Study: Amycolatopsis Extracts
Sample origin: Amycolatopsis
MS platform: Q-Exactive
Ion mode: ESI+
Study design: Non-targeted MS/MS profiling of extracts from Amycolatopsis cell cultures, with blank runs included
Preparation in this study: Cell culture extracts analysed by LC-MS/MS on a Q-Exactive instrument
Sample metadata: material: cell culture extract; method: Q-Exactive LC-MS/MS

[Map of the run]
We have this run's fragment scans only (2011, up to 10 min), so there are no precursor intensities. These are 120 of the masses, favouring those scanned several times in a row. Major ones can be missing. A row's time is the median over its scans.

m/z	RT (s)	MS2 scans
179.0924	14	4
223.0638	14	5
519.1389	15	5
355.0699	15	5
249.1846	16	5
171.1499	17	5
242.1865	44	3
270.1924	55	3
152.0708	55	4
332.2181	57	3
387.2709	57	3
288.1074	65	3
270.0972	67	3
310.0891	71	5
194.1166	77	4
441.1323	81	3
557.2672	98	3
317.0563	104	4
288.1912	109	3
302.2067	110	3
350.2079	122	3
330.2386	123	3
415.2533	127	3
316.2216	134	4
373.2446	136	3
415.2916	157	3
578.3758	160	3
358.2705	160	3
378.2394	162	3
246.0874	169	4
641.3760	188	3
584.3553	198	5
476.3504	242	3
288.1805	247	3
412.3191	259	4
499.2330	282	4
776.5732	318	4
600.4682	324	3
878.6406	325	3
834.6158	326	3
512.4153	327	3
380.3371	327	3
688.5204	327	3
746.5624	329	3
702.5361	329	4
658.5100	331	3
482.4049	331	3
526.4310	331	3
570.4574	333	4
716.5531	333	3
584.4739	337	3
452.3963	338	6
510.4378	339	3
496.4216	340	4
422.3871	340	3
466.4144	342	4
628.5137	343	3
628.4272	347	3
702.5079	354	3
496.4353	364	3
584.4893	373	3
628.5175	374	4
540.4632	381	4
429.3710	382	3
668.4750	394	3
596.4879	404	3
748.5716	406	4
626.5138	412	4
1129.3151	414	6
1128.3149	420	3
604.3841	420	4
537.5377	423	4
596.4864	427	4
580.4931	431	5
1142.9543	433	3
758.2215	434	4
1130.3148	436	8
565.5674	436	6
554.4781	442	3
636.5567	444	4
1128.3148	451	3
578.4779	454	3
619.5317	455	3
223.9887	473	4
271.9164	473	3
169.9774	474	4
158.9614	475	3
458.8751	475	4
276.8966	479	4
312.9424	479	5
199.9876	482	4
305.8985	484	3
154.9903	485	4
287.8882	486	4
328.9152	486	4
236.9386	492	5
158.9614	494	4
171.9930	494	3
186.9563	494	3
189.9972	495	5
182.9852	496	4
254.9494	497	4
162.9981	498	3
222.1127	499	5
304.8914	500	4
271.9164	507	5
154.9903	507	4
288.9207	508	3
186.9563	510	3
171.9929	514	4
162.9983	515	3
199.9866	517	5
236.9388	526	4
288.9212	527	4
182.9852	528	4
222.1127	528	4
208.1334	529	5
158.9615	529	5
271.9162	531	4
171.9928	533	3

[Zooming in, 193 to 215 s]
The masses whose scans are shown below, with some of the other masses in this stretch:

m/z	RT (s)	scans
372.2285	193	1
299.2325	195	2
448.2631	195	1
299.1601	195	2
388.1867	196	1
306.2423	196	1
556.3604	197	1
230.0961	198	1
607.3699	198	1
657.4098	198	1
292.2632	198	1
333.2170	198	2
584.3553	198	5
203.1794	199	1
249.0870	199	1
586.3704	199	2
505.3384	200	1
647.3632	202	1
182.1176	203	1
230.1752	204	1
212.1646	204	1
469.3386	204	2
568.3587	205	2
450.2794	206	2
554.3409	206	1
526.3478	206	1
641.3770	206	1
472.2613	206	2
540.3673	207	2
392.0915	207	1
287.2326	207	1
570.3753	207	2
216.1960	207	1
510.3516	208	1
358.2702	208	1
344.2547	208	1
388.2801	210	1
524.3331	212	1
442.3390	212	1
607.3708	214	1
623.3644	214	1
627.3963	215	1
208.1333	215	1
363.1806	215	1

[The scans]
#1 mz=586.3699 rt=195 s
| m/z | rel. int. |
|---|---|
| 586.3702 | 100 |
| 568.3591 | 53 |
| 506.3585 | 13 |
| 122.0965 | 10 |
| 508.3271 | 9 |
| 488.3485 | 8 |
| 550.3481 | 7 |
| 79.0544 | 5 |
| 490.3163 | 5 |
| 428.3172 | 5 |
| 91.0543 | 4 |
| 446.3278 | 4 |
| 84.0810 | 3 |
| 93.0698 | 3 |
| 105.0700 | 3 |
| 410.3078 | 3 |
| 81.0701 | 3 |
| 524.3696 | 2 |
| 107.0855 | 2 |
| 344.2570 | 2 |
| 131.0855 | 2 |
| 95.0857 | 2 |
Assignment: Formula candidates: C29H52N3O9+, score 0.73. If right, neutral C29H51N3O9, [M+H]+. Under C29H52N3O9+: fragments: 568.3591 C29H50N3O8+, 550.3481 C29H48N3O7+, 524.3696 C28H50N3O6+, 508.3271 C28H46NO7+, 506.3585 C28H48N3O5+, 490.3163 C28H44NO6+, 488.3485 C28H46N3O4+, 446.3278 C27H44NO4+, 428.3172 C27H42NO3+, 410.3078 C27H40NO2+, 344.2570 C22H34NO2+, 131.0855 C10H11+, 122.0965 C8H12N+, 107.0855 C8H11+, 105.0700 C8H9+, 95.0857 C7H11+, 93.0698 C7H9+, 91.0543 C7H7+, 84.0810 C5H10N+, 81.0701 C6H9+, 79.0544 C6H7+. Mass differences fit H2O to 568.3591, 2 H2O to 550.3481.

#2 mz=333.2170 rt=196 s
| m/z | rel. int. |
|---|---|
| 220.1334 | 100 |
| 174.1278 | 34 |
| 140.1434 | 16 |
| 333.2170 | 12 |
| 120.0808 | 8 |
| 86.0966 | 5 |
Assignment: Ion C19H29N2O3+; neutral C19H28N2O3, RDBE 7; structure open.
Peak formulas, by exact mass:
86.0966 C5H12N+
120.0808 C8H10N+
140.1434 C9H18N+
174.1278 C12H16N+
220.1334 C13H18NO2+
333.2170 C19H29N2O3+ precursor

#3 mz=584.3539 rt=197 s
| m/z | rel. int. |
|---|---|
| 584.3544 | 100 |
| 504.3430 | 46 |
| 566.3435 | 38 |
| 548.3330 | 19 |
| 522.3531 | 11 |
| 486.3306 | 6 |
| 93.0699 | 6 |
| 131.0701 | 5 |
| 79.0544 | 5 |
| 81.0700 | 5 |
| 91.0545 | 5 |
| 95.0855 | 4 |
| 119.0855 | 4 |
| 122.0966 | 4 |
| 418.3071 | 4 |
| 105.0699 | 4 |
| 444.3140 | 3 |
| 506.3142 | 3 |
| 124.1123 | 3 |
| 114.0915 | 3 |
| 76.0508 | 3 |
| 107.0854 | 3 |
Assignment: Formula candidates: C29H50N3O9+, score 0.73. If right, neutral C29H49N3O9, [M+H]+. Under C29H50N3O9+: assigned product ions: 566.3435 C29H48N3O8+, 548.3330 C29H46N3O7+, 522.3531 C28H48N3O6+, 506.3142 C28H44NO7+, 504.3430 C28H46N3O5+, 418.3071 C24H40N3O3+, 131.0701 C6H11O3+, 124.1123 C8H14N+, 122.0966 C8H12N+, 119.0855 C9H11+, 114.0915 C6H12NO+, 107.0854 C8H11+, 105.0699 C8H9+, 95.0855 C7H11+, 93.0699 C7H9+, 91.0545 C7H7+, 81.0700 C6H9+, 79.0544 C6H7+. Mass differences fit H2O to 566.3435, 2 H2O to 548.3330.

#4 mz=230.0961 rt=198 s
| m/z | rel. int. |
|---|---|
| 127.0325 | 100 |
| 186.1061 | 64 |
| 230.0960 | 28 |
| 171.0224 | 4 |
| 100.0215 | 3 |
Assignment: Putatively Ergothioneine (C9H15N3O2S, [M+H]+): C[N+](C)(C)C(Cc1c[nH]c(=S)[nH]1)C(=O)[O-].
Peak formulas, by exact mass:
100.0215 C4H6NS+
127.0325 C5H7N2S+
171.0224 C6H7N2O2S+ (loss of C3H9N)
186.1061 C8H16N3S+ (loss of CO2)
230.0960 C9H16N3O2S+ precursor

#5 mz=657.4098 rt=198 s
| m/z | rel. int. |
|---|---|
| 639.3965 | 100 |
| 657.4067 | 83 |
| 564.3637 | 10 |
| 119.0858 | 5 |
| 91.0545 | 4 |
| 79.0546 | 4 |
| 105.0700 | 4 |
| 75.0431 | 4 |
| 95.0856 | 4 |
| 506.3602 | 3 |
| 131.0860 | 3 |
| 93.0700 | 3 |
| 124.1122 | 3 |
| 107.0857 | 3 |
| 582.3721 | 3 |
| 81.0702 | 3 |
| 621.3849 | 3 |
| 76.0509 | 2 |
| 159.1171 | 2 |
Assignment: Formula candidates: C32H57N4O10+, score 0.10.

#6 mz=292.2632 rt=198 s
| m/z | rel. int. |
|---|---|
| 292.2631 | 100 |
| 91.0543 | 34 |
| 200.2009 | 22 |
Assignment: Ion C19H34NO+, likely [M+H]+ of C19H33NO; structure open.
Peak formulas, by exact mass:
91.0543 C7H7+
200.2009 C12H26NO+ (loss of C7H8)
292.2631 C19H34NO+ precursor

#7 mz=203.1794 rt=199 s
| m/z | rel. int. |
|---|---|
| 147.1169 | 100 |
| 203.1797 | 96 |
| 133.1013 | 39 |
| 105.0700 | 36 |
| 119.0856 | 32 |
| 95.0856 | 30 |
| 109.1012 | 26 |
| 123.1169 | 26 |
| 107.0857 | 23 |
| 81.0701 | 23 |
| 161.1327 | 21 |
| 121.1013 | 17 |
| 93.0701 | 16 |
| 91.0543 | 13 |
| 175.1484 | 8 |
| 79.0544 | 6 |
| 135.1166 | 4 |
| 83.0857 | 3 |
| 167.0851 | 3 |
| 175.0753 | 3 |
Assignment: The ion is C15H23+.
Peak formulas, by exact mass:
79.0544 C6H7+
81.0701 C6H9+
91.0543 C7H7+
93.0701 C7H9+
95.0856 C7H11+
105.0700 C8H9+ (loss of C7H14)
107.0857 C8H11+ (loss of C7H12)
109.1012 C8H13+ (loss of C7H10)
119.0856 C9H11+ (loss of C6H12)
121.1013 C9H13+ (loss of C6H10)
123.1169 C9H15+ (loss of C6H8)
133.1013 C10H13+ (loss of C5H10)
135.1166 C10H15+ (loss of C5H8)
147.1169 C11H15+ (loss of C4H8)
161.1327 C12H17+ (loss of C3H6)
175.1484 C13H19+ (loss of C2H4)
203.1797 C15H23+ precursor

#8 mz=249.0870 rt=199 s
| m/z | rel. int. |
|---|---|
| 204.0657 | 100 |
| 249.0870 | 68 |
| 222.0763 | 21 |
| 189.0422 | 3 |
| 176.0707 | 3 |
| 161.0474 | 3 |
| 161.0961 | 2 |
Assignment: Ion C12H13N2O4+, likely [M+H]+ of C12H12N2O4; structure open.
Peak formulas, by exact mass:
204.0657 C11H10NO3+ (loss of CH3NO)
222.0763 C11H12NO4+ (loss of HCN)
249.0870 C12H13N2O4+ precursor

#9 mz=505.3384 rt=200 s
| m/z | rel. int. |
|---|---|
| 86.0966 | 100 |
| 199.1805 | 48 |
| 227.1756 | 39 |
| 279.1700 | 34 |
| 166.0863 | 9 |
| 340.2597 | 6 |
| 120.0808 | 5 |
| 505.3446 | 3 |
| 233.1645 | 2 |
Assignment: [M+H]+ of C27H44N4O5; a weak lead is CC(C)CC(N)C(=O)NC(CC(C)C)C(=O)NC(CC(C)C)C(=O)NC(Cc1ccccc1)C(=O)O or something close to it.
Peak formulas, by exact mass:
86.0966 C5H12N+
120.0808 C8H10N+
166.0863 C9H12NO2+
199.1805 C11H23N2O+
227.1756 C12H23N2O2+
279.1700 C15H23N2O3+
340.2597 C18H34N3O3+
505.3446 C27H45N4O5+ precursor
Possible structures for C27H44N4O5 [M+H]+ (probability):
CC(C)CC(N)C(=O)NC(CC(C)C)C(=O)NC(CC(C)C)C(=O)NC(Cc1ccccc1)C(=O)O: 0.16
CCC(C)C(N)C(=O)NC(C(=O)NC(C(=O)NC(Cc1ccccc1)C(=O)O)C(C)CC)C(C)CC: 0.06
other: 0.78

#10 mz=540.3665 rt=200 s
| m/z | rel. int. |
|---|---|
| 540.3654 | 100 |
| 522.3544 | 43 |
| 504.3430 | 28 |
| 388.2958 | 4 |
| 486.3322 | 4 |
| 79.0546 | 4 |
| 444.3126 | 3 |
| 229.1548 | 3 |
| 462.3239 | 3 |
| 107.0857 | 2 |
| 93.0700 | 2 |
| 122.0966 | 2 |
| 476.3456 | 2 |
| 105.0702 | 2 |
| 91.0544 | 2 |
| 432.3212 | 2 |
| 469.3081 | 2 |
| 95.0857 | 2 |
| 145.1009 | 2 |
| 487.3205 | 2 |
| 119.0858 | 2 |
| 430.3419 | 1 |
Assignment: Formula candidates: C28H50N3O7+, score 0.19; C31H51NNaO5+, score 0.14. Mass differences fit H2O to 522.3544. Low-mass fragments fit 122.0966 C8H12N+, 107.0857 C8H11+, 93.0700 C7H9+, 79.0546 C6H7+.

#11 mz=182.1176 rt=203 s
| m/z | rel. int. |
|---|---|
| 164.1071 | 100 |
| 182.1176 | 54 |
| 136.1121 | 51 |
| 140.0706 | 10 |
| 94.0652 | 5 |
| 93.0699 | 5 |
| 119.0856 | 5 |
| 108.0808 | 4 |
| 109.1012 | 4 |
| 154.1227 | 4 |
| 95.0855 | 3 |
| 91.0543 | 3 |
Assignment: Ion C10H16NO2+, likely [M+H]+ of C10H15NO2; structure open.
Peak formulas, by exact mass:
93.0699 C7H9+ (loss of C3H7NO2)
94.0652 C6H8N+ (loss of C4H8O2)
108.0808 C7H10N+ (loss of C3H6O2)
109.1012 C8H13+ (loss of C2H3NO2)
119.0856 C9H11+ (loss of CH5NO2)
136.1121 C9H14N+ (loss of CH2O2)
140.0706 C7H10NO2+ (loss of C3H6)
164.1071 C10H14NO+ (loss of H2O)
182.1176 C10H16NO2+ precursor

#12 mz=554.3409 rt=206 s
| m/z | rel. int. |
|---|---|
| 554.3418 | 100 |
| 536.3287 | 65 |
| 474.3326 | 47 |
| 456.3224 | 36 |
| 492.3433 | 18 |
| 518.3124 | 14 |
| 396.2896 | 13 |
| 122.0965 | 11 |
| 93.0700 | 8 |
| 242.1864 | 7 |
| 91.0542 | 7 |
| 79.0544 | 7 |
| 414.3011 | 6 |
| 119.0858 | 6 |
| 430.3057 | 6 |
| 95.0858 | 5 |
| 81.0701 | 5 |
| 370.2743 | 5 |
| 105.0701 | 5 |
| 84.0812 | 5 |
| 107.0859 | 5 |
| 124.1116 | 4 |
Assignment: Mass differences fit H2O to 536.3287. Low-mass fragments fit 124.1116 C8H14N+, 122.0965 C8H12N+, 119.0858 C9H11+, 107.0859 C8H11+, 105.0701 C8H9+, 95.0858 C7H11+, 93.0700 C7H9+, 91.0542 C7H7+, 84.0812 C5H10N+, 81.0701 C6H9+, 79.0544 C6H7+.

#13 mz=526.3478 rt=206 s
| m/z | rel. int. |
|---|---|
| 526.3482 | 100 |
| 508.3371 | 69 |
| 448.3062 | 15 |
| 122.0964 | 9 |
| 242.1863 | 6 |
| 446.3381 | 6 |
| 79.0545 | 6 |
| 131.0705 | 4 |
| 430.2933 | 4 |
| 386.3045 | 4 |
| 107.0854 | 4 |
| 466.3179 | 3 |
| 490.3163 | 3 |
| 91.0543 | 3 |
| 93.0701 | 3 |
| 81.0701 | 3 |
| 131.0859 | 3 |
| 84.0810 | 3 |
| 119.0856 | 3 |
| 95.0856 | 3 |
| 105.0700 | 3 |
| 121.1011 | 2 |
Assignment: Tentative composition C27H48N3O7+.
Peak formulas, by exact mass:
79.0545 C6H7+
81.0701 C6H9+
84.0810 C5H10N+
91.0543 C7H7+
93.0701 C7H9+
107.0854 C8H11+
119.0856 C9H11+
122.0964 C8H12N+
131.0705 C6H11O3+
131.0859 C10H11+
242.1863 C12H24N3O2+
386.3045 C25H40NO2+
446.3381 C26H44N3O3+ (loss of CH4O4)
448.3062 C26H42NO5+ (loss of CH6N2O2)
466.3179 C26H44NO6+ (loss of CH4N2O)
508.3371 C27H46N3O6+ (loss of H2O)
526.3482 C27H48N3O7+ precursor

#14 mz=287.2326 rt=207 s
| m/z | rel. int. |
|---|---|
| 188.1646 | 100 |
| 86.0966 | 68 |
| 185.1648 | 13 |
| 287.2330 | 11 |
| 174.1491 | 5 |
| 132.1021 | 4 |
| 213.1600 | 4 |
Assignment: Ion C15H31N2O3+, likely [M+H]+ of C15H30N2O3; structure open. Class: Carboxylic acids and derivatives.
Peak formulas, by exact mass:
86.0966 C5H12N+
132.1021 C6H14NO2+
174.1491 C9H20NO2+
185.1648 C10H21N2O+
188.1646 C10H22NO2+ (loss of C5H9NO)
287.2330 C15H31N2O3+ precursor

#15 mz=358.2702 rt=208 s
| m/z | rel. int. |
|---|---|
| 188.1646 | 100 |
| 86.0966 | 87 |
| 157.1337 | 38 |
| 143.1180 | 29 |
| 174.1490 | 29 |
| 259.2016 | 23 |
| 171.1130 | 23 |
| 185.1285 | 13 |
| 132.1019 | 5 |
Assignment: Ion C18H36N3O4+, likely [M+H]+ of C18H35N3O4; structure open.
Peak formulas, by exact mass:
86.0966 C5H12N+
132.1019 C6H14NO2+
143.1180 C7H15N2O+
157.1337 C8H17N2O+
171.1130 C8H15N2O2+
174.1490 C9H20NO2+
185.1285 C9H17N2O2+
188.1646 C10H22NO2+
259.2016 C13H27N2O3+ (loss of C5H9NO)

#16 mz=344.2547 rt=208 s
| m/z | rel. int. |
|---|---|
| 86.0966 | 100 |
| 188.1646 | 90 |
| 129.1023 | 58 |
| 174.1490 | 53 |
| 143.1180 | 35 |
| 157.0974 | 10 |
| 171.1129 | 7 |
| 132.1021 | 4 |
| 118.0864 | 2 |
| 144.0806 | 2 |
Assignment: Tentative composition C17H34N3O4+.
Peak formulas, by exact mass:
86.0966 C5H12N+
129.1023 C6H13N2O+
143.1180 C7H15N2O+
157.0974 C7H13N2O2+
171.1129 C8H15N2O2+
174.1490 C9H20NO2+
188.1646 C10H22NO2+

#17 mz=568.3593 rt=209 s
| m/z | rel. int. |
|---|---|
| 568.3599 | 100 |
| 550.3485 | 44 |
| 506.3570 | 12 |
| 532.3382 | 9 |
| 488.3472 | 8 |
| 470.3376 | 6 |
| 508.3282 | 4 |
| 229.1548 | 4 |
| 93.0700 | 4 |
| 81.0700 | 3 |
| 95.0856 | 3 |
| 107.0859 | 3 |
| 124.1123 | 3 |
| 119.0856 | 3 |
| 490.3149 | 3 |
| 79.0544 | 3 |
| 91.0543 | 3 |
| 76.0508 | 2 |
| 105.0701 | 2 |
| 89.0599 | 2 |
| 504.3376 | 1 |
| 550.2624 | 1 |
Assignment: Tentative composition C29H50N3O8+.
Peak formulas, by exact mass:
79.0544 C6H7+
81.0700 C6H9+
91.0543 C7H7+
93.0700 C7H9+
95.0856 C7H11+
105.0701 C8H9+
107.0859 C8H11+
119.0856 C9H11+
124.1123 C8H14N+
229.1548 C11H21N2O3+
470.3376 C28H44N3O3+
488.3472 C28H46N3O4+ (loss of CH4O4)
508.3282 C28H46NO7+ (loss of CH4N2O)
532.3382 C29H46N3O6+ (loss of 2 H2O)
550.3485 C29H48N3O7+ (loss of H2O)
568.3599 C29H50N3O8+ precursor

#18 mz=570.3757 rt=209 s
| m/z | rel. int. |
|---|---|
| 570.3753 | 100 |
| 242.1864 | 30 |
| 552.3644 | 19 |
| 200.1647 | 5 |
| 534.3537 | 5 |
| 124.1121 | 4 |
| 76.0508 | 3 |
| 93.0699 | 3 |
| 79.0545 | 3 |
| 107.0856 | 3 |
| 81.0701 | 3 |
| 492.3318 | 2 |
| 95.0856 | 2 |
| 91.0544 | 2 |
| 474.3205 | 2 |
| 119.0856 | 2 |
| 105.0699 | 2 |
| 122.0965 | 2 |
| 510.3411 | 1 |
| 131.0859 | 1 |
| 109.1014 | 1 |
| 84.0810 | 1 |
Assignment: Tentative composition C29H52N3O8+.
Peak formulas, by exact mass:
79.0545 C6H7+
81.0701 C6H9+
84.0810 C5H10N+
91.0544 C7H7+
93.0699 C7H9+
95.0856 C7H11+
105.0699 C8H9+
107.0856 C8H11+
109.1014 C8H13+
119.0856 C9H11+
122.0965 C8H12N+
124.1121 C8H14N+
131.0859 C10H11+
200.1647 C11H22NO2+
242.1864 C12H24N3O2+
474.3205 C28H44NO5+
492.3318 C28H46NO6+ (loss of CH6N2O2)
510.3411 C28H48NO7+ (loss of CH4N2O)
534.3537 C29H48N3O6+ (loss of 2 H2O)
552.3644 C29H50N3O7+ (loss of H2O)
570.3753 C29H52N3O8+ precursor

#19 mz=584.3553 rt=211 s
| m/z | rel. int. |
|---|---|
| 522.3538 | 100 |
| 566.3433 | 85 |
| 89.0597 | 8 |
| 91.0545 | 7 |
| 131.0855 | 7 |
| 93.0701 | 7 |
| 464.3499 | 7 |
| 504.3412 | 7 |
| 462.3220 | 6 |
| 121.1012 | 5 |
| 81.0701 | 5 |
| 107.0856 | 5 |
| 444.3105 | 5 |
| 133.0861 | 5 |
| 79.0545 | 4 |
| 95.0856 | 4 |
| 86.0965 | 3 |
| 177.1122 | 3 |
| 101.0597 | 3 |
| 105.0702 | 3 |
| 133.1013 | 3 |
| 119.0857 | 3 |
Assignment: Formula candidates: C29H50N3O9+, score 0.53; C32H51NNaO7+, score 0.45. If right, neutral C29H49N3O9, [M+H]+. Under C29H50N3O9+: assigned product ions: 566.3433 C29H48N3O8+, 522.3538 C28H48N3O6+, 462.3220 C27H44NO5+, 444.3105 C27H42NO4+, 133.0861 C6H13O3+, 131.0855 C10H11+, 121.1012 C9H13+, 107.0856 C8H11+, 93.0701 C7H9+, 91.0545 C7H7+, 89.0597 C4H9O2+, 81.0701 C6H9+, 79.0545 C6H7+. Mass differences fit H2O to 566.3433.

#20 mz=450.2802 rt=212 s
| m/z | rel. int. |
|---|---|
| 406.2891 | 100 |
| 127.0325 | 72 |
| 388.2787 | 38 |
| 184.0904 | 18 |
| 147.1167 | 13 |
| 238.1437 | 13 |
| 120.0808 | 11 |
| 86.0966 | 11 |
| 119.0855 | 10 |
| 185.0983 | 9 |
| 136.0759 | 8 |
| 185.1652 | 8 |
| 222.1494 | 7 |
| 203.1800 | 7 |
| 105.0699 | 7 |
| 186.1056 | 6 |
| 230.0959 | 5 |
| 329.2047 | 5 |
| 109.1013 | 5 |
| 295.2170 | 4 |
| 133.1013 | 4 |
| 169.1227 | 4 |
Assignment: Formula candidates: C24H40N3O3S+, score 0.10. Mass differences fit CO2 to 406.2891. Low-mass fragments fit 147.1167 C11H15+, 136.0759 C8H10NO+, 120.0808 C8H10N+, 119.0855 C9H11+, 109.1013 C8H13+, 105.0699 C8H9+, 86.0966 C5H12N+.

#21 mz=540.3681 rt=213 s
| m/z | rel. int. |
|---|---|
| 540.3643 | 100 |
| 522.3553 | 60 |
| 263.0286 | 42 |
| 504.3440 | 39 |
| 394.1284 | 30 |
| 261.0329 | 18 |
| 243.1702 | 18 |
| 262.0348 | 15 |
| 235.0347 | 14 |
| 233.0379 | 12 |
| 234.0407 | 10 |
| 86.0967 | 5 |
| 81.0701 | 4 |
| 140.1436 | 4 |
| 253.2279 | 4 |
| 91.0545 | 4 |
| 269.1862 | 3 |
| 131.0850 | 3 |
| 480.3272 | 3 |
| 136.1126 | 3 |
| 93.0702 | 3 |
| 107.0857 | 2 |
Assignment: Low-mass fragments fit 140.1436 C9H18N+, 131.0850 C10H11+, 91.0545 C7H7+, 86.0967 C5H12N+, 81.0701 C6H9+.

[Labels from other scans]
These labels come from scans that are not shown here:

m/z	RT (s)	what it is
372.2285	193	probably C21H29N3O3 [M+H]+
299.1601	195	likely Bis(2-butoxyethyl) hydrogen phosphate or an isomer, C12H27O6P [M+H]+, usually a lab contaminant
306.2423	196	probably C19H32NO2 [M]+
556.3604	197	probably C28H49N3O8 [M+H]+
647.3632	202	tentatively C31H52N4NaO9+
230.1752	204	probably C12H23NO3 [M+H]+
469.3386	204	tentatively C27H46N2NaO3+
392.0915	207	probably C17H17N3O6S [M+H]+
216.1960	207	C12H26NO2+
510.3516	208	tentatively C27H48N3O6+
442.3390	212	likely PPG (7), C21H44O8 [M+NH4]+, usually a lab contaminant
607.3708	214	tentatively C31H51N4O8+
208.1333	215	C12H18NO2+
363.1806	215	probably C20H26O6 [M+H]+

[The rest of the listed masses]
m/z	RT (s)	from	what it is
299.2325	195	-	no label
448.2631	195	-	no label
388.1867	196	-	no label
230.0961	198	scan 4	putatively Ergothioneine, C9H15N3O2S [M+H]+
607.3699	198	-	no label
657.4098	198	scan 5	no label
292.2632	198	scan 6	probably C19H33NO [M+H]+
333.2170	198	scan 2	C19H29N2O3+
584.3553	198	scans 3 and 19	no label
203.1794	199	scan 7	C15H23+
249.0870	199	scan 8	probably C12H12N2O4 [M+H]+
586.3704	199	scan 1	no label
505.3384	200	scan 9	tentatively CC(C)CC(N)C(=O)NC(CC(C)C)C(=O)NC(CC(C)C)C(=O)NC(Cc1ccccc1)C(=O)O or an isomer, C27H44N4O5 [M+H]+
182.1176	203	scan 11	probably C10H15NO2 [M+H]+
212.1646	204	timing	probably [M+H-H2O]+ of the molecule that gives 230.1752 (C12H23NO3)
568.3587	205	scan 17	tentatively C29H50N3O8+
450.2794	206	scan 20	no label
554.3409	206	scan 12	no label
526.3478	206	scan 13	tentatively C27H48N3O7+
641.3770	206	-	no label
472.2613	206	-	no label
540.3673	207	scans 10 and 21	no label
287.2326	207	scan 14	probably C15H30N2O3 [M+H]+
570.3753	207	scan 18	tentatively C29H52N3O8+
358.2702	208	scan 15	probably C18H35N3O4 [M+H]+
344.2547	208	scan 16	tentatively C17H34N3O4+
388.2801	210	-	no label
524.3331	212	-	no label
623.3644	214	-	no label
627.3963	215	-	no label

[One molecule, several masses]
- At 204 s, 2 masses probably come from one molecule, C12H23NO3: 230.1752 [M+H]+ and 212.1646 [M+H-H2O]+.